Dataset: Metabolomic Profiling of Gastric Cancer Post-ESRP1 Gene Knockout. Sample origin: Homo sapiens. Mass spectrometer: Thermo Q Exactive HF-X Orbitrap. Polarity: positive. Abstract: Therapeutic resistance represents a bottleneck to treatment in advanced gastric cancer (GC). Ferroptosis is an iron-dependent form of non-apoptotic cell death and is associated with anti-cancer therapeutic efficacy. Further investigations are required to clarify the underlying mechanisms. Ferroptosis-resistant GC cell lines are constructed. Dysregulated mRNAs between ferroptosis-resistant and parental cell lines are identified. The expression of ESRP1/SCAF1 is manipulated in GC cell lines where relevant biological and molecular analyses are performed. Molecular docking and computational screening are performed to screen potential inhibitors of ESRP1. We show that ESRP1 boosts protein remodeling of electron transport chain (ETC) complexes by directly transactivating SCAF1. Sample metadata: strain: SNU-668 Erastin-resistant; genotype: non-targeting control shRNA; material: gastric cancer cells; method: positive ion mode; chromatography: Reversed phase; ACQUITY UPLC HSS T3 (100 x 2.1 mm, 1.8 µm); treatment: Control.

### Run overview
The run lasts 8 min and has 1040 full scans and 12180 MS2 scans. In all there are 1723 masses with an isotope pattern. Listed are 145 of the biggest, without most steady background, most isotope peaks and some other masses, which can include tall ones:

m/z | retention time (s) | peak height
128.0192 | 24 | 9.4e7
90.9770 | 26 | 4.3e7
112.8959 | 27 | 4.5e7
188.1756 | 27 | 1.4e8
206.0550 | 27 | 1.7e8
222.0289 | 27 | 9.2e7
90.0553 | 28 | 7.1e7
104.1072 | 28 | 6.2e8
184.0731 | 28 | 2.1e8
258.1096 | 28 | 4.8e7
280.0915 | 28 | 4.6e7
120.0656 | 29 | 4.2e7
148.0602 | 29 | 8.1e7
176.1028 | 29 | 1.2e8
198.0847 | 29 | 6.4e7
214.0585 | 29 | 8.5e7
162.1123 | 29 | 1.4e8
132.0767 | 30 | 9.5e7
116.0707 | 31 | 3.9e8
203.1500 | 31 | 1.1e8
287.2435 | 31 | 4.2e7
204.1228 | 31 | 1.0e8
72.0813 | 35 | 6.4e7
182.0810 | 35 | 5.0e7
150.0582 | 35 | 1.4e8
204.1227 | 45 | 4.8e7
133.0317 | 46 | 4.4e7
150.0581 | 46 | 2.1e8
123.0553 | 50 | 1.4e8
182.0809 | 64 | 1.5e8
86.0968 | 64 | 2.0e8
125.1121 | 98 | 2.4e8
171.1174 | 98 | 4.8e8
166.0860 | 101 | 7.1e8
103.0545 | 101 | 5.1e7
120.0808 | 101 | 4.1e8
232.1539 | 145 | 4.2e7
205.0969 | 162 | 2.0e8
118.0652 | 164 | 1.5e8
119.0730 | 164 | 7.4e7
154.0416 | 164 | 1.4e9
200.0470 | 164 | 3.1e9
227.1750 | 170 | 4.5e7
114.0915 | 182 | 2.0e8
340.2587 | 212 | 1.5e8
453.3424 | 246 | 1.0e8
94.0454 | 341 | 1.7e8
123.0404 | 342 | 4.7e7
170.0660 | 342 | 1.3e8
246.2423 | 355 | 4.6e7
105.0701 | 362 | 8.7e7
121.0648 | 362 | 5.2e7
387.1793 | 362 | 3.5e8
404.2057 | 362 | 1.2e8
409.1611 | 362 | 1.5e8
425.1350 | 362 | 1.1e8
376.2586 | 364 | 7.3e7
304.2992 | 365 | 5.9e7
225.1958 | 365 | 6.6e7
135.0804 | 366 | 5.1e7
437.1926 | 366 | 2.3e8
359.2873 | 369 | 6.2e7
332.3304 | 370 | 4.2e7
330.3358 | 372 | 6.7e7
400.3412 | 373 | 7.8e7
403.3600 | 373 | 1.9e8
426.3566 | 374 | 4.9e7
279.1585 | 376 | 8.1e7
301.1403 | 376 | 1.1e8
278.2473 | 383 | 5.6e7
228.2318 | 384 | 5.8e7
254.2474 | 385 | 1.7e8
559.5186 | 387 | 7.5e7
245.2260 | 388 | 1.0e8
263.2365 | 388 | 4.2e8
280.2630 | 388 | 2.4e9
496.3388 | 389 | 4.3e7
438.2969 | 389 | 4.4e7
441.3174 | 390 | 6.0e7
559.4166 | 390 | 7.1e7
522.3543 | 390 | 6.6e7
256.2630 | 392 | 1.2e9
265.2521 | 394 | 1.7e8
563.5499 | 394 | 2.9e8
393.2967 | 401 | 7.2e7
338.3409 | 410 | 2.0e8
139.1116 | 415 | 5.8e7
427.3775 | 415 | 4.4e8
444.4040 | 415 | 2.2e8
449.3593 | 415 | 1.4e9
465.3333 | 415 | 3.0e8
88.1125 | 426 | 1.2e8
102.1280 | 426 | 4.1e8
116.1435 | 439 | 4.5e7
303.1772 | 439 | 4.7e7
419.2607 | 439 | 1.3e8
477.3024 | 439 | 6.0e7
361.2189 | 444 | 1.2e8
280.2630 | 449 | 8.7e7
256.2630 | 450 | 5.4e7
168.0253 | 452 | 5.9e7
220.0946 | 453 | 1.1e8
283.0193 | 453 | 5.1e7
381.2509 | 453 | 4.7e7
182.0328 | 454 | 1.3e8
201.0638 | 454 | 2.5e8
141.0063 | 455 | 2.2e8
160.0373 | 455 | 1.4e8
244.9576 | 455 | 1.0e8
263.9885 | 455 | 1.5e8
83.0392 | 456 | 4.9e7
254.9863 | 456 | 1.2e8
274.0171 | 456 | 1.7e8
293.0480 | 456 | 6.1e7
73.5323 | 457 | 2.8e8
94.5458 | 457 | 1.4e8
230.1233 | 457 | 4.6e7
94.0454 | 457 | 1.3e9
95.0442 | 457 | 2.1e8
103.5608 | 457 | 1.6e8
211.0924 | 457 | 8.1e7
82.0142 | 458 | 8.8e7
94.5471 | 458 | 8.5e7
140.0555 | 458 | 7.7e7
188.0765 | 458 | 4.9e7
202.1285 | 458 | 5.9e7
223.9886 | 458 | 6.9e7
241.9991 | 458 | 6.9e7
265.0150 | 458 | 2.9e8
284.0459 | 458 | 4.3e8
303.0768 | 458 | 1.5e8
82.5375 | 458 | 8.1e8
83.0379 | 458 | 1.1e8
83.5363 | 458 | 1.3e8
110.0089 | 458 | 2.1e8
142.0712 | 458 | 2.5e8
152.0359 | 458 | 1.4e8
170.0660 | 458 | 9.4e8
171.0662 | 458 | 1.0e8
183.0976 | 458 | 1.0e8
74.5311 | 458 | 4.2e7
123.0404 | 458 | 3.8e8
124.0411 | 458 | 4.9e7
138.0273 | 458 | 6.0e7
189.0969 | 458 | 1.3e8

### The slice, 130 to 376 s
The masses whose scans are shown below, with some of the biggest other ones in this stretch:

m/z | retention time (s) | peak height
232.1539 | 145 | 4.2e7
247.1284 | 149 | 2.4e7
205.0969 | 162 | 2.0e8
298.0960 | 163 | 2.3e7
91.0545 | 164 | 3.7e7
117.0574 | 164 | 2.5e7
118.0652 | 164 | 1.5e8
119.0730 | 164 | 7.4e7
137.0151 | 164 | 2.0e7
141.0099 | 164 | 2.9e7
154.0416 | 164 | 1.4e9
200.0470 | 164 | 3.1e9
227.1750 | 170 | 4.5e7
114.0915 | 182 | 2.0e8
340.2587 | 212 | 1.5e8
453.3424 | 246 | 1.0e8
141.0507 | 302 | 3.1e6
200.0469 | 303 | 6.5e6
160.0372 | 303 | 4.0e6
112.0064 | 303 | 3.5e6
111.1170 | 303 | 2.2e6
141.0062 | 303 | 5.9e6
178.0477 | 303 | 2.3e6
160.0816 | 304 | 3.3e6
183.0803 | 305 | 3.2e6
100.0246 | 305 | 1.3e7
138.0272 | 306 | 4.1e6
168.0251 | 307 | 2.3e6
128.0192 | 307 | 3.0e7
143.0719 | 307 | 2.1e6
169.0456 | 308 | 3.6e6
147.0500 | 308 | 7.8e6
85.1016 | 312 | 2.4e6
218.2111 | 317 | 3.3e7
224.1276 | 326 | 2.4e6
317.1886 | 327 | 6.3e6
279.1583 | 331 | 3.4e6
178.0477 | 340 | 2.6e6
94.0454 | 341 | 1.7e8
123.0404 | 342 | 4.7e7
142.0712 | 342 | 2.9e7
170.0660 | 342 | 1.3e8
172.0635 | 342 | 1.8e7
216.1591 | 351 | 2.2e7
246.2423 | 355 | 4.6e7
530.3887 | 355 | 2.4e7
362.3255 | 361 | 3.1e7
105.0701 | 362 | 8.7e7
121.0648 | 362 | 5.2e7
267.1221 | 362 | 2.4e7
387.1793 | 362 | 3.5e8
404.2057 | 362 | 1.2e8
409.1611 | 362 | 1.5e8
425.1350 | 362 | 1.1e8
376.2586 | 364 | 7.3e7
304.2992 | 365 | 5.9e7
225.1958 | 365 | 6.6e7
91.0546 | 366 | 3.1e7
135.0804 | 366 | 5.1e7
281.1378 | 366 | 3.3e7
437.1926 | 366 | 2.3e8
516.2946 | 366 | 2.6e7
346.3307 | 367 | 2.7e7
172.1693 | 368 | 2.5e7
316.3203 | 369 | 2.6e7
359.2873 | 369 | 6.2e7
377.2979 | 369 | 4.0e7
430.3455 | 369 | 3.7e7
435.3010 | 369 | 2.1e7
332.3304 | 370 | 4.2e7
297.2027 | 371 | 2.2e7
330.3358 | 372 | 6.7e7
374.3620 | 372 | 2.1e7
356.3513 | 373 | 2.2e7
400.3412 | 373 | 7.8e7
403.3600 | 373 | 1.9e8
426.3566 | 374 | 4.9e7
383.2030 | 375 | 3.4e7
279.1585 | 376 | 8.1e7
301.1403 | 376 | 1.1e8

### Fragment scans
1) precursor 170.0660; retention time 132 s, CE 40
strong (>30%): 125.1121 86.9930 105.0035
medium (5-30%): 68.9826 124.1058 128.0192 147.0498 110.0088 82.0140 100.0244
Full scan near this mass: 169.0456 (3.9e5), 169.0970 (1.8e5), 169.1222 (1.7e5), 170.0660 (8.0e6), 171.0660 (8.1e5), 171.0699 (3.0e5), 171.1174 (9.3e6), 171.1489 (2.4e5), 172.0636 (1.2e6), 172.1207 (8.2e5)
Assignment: Probably not a sample metabolite as such: magnesium adduct ion, MgC6H12NO3+. A better scan would help confirm this. Estimated probability 0.82.

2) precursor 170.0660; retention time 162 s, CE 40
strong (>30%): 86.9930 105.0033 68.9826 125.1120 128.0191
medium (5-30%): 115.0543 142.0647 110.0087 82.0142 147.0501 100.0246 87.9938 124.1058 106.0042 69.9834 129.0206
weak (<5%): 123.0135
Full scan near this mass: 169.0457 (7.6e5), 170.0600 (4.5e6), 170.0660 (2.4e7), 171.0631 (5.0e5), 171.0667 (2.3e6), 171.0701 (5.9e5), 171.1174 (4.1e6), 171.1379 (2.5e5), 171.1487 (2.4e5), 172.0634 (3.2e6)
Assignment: Probably not a sample metabolite as such: magnesium adduct ion, MgC6H12NO3+. Estimated probability 0.84.

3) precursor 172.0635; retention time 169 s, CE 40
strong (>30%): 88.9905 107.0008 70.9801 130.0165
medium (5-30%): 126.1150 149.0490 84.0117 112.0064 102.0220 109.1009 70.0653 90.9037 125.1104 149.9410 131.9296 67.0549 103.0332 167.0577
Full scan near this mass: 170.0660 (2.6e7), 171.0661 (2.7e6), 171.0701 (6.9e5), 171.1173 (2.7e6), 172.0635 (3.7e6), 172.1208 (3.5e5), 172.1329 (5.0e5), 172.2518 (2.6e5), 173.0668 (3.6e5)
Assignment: Losses from the precursor: C3H6 to 130.0165. Fragments with one fitting formula: 109.1009 C8H13+, 70.0653 C4H8N+, 67.0549 C5H7+.

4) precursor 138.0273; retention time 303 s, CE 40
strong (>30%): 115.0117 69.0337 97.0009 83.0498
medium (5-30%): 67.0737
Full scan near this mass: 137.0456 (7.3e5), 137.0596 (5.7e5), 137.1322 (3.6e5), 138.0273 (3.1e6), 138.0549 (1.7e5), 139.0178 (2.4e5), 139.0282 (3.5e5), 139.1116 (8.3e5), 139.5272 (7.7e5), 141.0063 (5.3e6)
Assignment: Probably not a sample metabolite as such: magnesium adduct ion, MgC4H6N2O2+. A better scan would help confirm this. Estimated probability 0.80.

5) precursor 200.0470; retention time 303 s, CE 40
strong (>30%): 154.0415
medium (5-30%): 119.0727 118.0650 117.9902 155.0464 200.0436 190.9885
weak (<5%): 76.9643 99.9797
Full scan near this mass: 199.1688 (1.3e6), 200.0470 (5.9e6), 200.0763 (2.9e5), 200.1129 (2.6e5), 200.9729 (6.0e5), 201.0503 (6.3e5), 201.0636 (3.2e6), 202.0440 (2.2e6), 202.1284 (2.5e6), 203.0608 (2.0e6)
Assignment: [M+H]+ of C9H10ClNO2; best candidate, uncertain: Fenclonine, NC(Cc1ccc(Cl)cc1)C(=O)O. Estimated probability 0.54.
Structure candidates for C9H10ClNO2 [M+H]+, most likely first: 54% Fenclonine, NC(Cc1ccc(Cl)cc1)C(=O)O | 7% 2-Chloro-phenylalanine, NC(Cc1ccccc1Cl)C(=O)O | 5% 3-chloro-phenylalanine, NC(Cc1cccc(Cl)c1)C(=O)O | 34% something else
Fragment ions: m/z 154.0415 C8H9ClN+ loss of CH2O2 | m/z 119.0727 C8H9N+• | m/z 118.0650 C8H8N+ loss of CH3ClO2

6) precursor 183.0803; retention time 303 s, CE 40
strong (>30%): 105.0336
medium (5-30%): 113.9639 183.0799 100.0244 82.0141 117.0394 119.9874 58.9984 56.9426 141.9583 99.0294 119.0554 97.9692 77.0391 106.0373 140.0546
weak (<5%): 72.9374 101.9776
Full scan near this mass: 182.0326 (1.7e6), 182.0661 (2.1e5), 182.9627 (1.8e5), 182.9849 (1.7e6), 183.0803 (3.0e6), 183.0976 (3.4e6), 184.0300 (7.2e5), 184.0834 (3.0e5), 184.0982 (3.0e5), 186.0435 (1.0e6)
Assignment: [M+H]+ of C13H10O, probably Benzophenone, O=C(c1ccccc1)c1ccccc1. Estimated probability 0.87. Class: Benzene and substituted derivatives. The spectrum may be mixed.
Structure candidates for C13H10O [M+H]+, most likely first: 87% Benzophenone, O=C(c1ccccc1)c1ccccc1 | 13% something else
Fragment ions: m/z 183.0799 C13H11O+ precursor | m/z 105.0336 C7H5O+ benzoyl | m/z 77.0391 C6H5+ phenyl

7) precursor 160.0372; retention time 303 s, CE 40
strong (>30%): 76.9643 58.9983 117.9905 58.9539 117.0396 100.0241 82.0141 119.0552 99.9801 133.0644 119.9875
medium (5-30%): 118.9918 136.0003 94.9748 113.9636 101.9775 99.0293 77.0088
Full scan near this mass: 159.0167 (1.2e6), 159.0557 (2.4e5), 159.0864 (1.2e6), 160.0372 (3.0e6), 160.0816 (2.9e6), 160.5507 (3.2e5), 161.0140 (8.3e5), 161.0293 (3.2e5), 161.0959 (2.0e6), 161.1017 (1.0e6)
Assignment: Losses from the precursor: C3H6 to 117.9905. The spectrum may be mixed.

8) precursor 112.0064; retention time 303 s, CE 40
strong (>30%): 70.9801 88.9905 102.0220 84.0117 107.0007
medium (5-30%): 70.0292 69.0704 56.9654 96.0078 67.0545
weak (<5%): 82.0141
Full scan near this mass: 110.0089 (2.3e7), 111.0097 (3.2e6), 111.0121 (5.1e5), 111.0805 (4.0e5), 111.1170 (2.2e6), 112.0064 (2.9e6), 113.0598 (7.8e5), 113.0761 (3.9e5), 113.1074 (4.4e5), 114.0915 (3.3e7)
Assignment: Probably not a sample metabolite as such: calcium adduct ion, CaC3H6NO+. Estimated probability 0.65.

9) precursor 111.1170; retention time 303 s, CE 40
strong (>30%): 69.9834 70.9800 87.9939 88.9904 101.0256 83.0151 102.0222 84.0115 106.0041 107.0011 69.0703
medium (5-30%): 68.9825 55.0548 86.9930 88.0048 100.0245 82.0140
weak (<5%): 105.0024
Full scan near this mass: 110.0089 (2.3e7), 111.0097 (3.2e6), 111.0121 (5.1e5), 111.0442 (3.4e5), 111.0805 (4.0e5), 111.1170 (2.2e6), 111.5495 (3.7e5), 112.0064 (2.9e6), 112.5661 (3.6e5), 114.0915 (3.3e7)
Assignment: Losses from the precursor: C3H6 to 69.0703. Fragments with one fitting formula: 69.0703 C5H9+, 55.0548 C4H7+. The spectrum may be mixed.

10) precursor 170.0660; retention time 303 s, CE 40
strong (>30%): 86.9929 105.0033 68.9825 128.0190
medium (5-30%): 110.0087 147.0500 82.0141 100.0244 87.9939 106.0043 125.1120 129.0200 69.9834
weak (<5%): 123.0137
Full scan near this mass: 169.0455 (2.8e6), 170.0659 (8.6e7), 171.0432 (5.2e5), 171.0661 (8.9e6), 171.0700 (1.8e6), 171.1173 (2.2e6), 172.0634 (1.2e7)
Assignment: Probably not a sample metabolite as such: magnesium adduct ion, MgC6H12NO3+. Estimated probability 0.86.

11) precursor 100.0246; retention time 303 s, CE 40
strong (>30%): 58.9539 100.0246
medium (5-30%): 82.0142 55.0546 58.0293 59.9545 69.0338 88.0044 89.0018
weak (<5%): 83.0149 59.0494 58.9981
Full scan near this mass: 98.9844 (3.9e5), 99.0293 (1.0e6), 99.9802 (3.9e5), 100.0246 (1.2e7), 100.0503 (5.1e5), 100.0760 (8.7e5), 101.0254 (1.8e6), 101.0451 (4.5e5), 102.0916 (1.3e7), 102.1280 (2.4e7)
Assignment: Losses from the precursor: H2O to 82.0142.

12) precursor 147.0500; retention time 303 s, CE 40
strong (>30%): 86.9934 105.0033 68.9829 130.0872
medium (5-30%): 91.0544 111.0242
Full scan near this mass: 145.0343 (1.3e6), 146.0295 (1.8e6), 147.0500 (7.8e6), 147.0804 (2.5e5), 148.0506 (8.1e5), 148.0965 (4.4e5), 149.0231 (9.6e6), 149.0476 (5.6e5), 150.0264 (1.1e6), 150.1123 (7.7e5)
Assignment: Probably not a sample metabolite as such: magnesium adduct ion, MgC4H11O4+. Estimated probability 0.54.

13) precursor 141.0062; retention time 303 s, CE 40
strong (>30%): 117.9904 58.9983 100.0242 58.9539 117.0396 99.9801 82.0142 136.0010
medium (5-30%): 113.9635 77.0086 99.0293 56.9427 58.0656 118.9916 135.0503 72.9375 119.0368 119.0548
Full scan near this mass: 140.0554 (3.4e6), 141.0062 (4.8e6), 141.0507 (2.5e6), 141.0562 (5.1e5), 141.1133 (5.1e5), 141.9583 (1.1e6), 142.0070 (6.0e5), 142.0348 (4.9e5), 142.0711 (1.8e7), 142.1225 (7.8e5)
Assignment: Probably not a sample metabolite as such: magnesium adduct ion, MgC4H6N2Cl+. Estimated probability 0.73.

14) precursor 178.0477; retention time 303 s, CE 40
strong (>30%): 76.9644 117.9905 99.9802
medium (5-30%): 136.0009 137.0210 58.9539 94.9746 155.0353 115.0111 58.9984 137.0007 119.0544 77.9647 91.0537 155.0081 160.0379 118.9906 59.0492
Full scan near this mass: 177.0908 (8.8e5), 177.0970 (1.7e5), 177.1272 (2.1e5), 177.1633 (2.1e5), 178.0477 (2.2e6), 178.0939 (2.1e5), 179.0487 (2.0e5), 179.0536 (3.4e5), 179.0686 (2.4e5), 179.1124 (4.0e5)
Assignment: Losses from the precursor: C3H6 to 136.0009. Fragments with one fitting formula: 91.0537 C7H7+, 59.0492 C3H7O+.

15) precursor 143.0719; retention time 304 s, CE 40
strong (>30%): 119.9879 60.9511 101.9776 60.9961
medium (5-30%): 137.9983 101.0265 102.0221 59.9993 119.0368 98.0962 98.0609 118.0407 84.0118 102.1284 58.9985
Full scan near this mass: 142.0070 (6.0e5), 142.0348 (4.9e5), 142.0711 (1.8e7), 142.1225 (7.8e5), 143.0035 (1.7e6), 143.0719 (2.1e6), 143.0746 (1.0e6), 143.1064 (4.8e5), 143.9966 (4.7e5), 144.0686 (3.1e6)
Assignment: No confident match or formula. The spectrum may be mixed.

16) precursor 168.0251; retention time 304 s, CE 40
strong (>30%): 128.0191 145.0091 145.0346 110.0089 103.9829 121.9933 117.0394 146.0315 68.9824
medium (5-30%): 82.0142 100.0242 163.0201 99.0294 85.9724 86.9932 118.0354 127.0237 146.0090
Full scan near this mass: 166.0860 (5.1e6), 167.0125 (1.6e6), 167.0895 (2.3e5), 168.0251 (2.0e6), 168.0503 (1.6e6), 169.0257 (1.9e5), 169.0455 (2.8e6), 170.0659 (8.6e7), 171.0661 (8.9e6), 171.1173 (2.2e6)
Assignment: Probably not a sample metabolite as such: magnesium adduct ion, MgC4H6N3O3+. Estimated probability 0.53.

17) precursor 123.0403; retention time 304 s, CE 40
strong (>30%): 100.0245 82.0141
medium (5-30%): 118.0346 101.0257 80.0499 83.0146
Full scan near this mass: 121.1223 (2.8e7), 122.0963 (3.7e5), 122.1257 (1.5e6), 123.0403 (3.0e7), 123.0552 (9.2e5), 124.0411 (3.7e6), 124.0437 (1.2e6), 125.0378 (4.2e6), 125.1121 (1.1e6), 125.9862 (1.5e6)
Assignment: Probably not a sample metabolite as such: magnesium adduct ion, MgC4H7N2O+. Estimated probability 0.75.

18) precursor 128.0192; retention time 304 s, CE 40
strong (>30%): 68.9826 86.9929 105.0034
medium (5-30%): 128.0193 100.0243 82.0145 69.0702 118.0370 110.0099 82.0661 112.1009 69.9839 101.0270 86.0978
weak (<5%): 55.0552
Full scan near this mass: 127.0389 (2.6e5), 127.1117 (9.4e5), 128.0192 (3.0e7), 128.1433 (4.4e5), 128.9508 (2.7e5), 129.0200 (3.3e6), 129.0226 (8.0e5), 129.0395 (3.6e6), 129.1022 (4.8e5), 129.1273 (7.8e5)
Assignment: Probably not a sample metabolite as such: magnesium adduct ion, MgC3H6NO3+. Estimated probability 0.82.

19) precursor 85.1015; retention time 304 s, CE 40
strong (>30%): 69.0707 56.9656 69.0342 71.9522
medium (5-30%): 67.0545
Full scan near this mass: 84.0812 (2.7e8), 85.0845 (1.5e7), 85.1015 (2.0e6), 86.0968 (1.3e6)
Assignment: Ion formula probably C6H13+. The spectrum may be mixed.

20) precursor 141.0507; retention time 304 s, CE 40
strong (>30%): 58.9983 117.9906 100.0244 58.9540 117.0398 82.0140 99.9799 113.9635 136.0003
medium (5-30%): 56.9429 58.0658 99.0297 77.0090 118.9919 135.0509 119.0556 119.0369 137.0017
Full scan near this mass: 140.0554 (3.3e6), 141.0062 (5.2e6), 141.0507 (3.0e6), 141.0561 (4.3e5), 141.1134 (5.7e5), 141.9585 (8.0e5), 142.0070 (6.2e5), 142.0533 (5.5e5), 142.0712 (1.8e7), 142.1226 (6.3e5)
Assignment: Probably not a sample metabolite as such: magnesium adduct ion, MgC4H9N2O2+. Estimated probability 0.75. The spectrum may be mixed.

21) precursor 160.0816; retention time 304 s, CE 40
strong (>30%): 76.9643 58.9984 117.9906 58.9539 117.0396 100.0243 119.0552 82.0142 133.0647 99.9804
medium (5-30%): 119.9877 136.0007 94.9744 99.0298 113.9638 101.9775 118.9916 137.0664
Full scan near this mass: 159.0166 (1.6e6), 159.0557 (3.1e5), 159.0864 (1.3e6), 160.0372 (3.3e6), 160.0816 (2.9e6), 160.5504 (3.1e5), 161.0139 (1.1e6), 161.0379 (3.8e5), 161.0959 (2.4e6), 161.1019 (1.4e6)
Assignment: Probably not a sample metabolite as such: magnesium adduct ion, MgC5H14NO3+. Estimated probability 0.57. The spectrum may be mixed.

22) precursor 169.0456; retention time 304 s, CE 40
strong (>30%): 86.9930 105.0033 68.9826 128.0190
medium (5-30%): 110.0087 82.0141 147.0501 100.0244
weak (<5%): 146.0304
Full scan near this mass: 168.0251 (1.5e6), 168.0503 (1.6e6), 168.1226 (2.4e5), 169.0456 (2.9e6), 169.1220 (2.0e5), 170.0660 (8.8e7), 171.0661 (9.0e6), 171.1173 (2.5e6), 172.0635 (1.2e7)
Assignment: Probably not a sample metabolite as such: magnesium adduct ion, MgC5H9N2O3+. Estimated probability 0.87.

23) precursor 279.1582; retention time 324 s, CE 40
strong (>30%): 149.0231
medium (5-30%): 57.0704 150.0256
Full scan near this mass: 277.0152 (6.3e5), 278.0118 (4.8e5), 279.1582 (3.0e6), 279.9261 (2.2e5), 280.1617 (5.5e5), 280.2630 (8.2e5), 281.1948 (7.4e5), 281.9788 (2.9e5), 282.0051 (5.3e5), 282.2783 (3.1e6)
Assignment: Tentatively Dibutyl phthalate, CCCCOC(=O)c1ccccc1C(=O)OCCCC or a related isomer (C16H22O4, [M+H]+). Estimated probability 0.64. Class: Benzene and substituted derivatives. A better scan would help confirm this.
Fragment ions: m/z 149.0231 C8H5O3+ | m/z 57.0704 C4H9+

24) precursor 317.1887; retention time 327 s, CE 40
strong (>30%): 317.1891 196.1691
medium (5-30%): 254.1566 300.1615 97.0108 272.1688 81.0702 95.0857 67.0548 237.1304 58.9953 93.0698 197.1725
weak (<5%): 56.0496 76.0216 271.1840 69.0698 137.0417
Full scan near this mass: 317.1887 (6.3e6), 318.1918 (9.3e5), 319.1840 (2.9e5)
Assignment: Ion formula probably C15H29N2O3S+. Estimated probability 0.88.
Fragment ions: m/z 317.1891 C15H29N2O3S+ precursor | m/z 272.1688 C14H26NO2S+ loss of CH3NO | m/z 271.1840 C14H27N2OS+ loss of CH2O2 | m/z 254.1566 C14H24NOS+ loss of CH5NO2 | m/z 237.1304 C14H21OS+ | m/z 196.1691 C12H22NO+ | m/z 137.0417 C8H9S+ | m/z 97.0108 C5H5S+ | m/z 95.0857 C7H11+ | m/z 93.0698 C7H9+ | m/z 81.0702 C6H9+ | m/z 76.0216 C2H6NS+ | m/z 69.0698 C5H9+ | m/z 67.0548 C5H7+ | m/z 58.9953 C2H3S+ | m/z 56.0496 C3H6N+

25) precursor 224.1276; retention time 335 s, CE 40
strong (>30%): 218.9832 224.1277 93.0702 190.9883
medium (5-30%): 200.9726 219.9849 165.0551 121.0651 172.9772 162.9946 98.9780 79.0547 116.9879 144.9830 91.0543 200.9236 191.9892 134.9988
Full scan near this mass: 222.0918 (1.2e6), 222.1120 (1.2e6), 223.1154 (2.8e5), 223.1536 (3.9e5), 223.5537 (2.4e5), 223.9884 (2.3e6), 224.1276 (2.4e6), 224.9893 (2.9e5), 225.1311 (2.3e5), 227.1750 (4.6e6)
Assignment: Ion formula probably C12H18NO3+. Some main peaks are unassigned, so the spectrum may be mixed. The spectrum may be mixed.

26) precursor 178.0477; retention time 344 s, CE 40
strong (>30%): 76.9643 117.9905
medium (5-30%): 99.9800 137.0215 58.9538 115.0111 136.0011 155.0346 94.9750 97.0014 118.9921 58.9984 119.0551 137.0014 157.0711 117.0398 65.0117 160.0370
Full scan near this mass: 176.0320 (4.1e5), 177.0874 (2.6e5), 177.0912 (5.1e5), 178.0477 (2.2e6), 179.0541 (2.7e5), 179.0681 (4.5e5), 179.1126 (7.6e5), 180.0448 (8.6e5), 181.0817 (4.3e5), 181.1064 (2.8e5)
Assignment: Losses from the precursor: C3H6 to 136.0011.

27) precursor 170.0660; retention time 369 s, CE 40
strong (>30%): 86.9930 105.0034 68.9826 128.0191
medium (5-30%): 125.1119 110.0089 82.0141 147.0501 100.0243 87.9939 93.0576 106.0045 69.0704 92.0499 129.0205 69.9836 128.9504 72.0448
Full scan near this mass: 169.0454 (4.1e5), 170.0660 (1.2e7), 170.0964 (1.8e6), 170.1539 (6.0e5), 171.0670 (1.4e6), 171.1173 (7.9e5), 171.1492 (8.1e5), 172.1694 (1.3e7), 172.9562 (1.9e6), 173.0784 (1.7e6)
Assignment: Probably not a sample metabolite as such: magnesium adduct ion, MgC6H12NO3+. Estimated probability 0.84.

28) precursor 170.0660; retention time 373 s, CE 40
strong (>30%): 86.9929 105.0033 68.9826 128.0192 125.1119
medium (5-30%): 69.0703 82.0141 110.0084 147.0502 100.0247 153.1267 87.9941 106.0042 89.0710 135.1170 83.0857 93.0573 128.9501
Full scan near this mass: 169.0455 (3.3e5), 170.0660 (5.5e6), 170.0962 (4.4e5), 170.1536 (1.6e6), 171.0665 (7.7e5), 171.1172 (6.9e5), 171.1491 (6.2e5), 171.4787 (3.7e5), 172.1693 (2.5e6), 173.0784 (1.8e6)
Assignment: Probably not a sample metabolite as such: magnesium adduct ion, MgC6H12NO3+. Estimated probability 0.84.

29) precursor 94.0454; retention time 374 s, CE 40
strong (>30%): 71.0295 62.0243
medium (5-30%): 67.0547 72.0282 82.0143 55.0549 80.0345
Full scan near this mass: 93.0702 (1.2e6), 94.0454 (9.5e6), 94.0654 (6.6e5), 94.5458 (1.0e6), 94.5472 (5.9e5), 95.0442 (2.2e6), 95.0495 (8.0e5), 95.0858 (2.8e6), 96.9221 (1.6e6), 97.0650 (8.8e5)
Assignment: Unassigned.

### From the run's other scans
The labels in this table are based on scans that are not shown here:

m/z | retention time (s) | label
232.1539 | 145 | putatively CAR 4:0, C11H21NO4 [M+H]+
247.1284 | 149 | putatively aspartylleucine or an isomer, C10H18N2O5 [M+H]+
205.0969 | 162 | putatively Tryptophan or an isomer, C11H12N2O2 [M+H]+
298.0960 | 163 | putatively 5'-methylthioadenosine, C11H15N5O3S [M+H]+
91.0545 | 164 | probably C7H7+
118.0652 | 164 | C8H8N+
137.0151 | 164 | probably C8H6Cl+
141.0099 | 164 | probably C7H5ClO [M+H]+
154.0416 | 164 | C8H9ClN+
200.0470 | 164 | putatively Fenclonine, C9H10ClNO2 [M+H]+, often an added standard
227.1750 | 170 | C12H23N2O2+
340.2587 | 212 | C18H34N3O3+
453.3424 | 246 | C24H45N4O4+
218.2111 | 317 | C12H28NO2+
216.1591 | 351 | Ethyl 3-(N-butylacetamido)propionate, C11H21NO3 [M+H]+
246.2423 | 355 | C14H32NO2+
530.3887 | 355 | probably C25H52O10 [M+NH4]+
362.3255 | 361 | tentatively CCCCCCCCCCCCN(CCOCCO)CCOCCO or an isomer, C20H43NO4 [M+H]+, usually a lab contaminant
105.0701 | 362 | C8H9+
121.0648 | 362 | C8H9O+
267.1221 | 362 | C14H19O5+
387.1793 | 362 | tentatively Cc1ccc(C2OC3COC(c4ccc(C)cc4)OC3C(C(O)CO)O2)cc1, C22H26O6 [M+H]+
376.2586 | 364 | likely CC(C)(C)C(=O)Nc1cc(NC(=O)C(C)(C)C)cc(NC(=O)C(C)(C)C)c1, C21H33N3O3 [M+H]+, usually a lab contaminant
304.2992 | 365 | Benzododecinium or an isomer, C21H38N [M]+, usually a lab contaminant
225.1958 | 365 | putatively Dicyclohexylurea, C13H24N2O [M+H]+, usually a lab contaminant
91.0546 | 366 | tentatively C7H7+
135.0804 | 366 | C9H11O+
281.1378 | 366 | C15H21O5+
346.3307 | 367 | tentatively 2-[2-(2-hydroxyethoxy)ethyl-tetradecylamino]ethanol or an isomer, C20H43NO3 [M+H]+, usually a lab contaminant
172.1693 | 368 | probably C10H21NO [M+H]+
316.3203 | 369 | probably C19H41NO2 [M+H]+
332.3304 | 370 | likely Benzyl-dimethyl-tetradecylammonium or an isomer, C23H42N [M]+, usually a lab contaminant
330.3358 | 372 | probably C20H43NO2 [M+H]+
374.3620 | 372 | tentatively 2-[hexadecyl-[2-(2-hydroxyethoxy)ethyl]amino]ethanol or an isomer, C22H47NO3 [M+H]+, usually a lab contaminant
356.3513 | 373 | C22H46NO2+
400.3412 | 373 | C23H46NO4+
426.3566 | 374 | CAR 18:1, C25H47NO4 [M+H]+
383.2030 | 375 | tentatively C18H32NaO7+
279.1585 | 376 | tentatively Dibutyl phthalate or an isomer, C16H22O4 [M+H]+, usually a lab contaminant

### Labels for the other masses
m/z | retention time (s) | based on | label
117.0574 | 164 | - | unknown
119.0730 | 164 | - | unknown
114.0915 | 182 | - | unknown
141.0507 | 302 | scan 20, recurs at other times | probably a magnesium adduct ion (perhaps background, or a peak's tail)
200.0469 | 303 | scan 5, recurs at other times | tentatively Fenclonine, C9H10ClNO2 [M+H]+, often an added standard (perhaps background, or a peak's tail)
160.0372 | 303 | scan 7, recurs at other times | unknown (perhaps background, or a peak's tail)
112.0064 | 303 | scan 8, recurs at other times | probably a calcium adduct ion (perhaps background, or a peak's tail)
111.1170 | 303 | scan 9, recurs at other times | unknown (perhaps background, or a peak's tail)
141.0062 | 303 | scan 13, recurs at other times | probably a magnesium adduct ion (perhaps background, or a peak's tail)
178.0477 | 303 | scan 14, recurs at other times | unknown (perhaps background, or a peak's tail)
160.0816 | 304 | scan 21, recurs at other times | probably a magnesium adduct ion (perhaps background, or a peak's tail)
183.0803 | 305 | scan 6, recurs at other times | likely Benzophenone, C13H10O [M+H]+ (the spectrum may be mixed), usually a lab contaminant (perhaps background, or a peak's tail)
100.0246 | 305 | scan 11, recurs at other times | unknown (perhaps background, or a peak's tail)
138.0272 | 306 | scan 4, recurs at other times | probably a magnesium adduct ion (perhaps background, or a peak's tail)
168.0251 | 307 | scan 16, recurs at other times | probably a magnesium adduct ion (perhaps background, or a peak's tail)
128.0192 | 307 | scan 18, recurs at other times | probably a magnesium adduct ion (perhaps background, or a peak's tail)
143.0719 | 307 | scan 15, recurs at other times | unknown (perhaps background, or a peak's tail)
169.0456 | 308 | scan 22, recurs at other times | probably a magnesium adduct ion (perhaps background, or a peak's tail)
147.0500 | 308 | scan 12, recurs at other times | probably a magnesium adduct ion (perhaps background, or a peak's tail)
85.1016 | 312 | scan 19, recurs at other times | tentatively C6H13+ (the spectrum may be mixed) (perhaps background, or a peak's tail)
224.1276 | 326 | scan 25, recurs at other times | tentatively C12H18NO3+ (the spectrum may be mixed) (perhaps background, or a peak's tail)
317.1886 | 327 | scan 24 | tentatively C15H29N2O3S+
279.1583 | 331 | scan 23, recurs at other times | tentatively Dibutyl phthalate or an isomer, C16H22O4 [M+H]+, usually a lab contaminant (perhaps background, or a peak's tail)
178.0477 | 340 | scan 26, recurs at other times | unknown (perhaps background, or a peak's tail)
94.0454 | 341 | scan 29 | unknown
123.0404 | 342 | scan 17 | probably a magnesium adduct ion
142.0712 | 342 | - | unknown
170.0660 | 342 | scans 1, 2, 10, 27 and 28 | probably a magnesium adduct ion
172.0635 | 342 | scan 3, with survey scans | probably an isotope peak of 170.0660
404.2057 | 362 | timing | probably [M+NH4]+ of the molecule that gives 387.1793 (C22H26O6)
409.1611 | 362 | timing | probably [M+Na]+ of the molecule that gives 387.1793 (C22H26O6)
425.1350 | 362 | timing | probably [M+K]+ of the molecule that gives 387.1793 (C22H26O6)
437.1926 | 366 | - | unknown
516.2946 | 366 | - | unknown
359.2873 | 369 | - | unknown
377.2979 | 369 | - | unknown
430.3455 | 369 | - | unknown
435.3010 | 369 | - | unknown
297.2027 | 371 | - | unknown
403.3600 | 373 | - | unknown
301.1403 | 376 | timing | probably [M+Na]+ of the molecule that gives 279.1585 (tentatively Dibutyl phthalate or an isomer), usually a lab contaminant

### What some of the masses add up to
- At 362 s, 4 masses probably come from one molecule, tentatively Cc1ccc(C2OC3COC(c4ccc(C)cc4)OC3C(C(O)CO)O2)cc1 (C22H26O6): 387.1793 [M+H]+, 409.1611 [M+Na]+, 404.2057 [M+NH4]+ and 425.1350 [M+K]+.
- At 376 s, 2 masses probably come from one molecule, tentatively Dibutyl phthalate or an isomer (C16H22O4), usually a lab contaminant: 279.1585 [M+H]+ and 301.1403 [M+Na]+.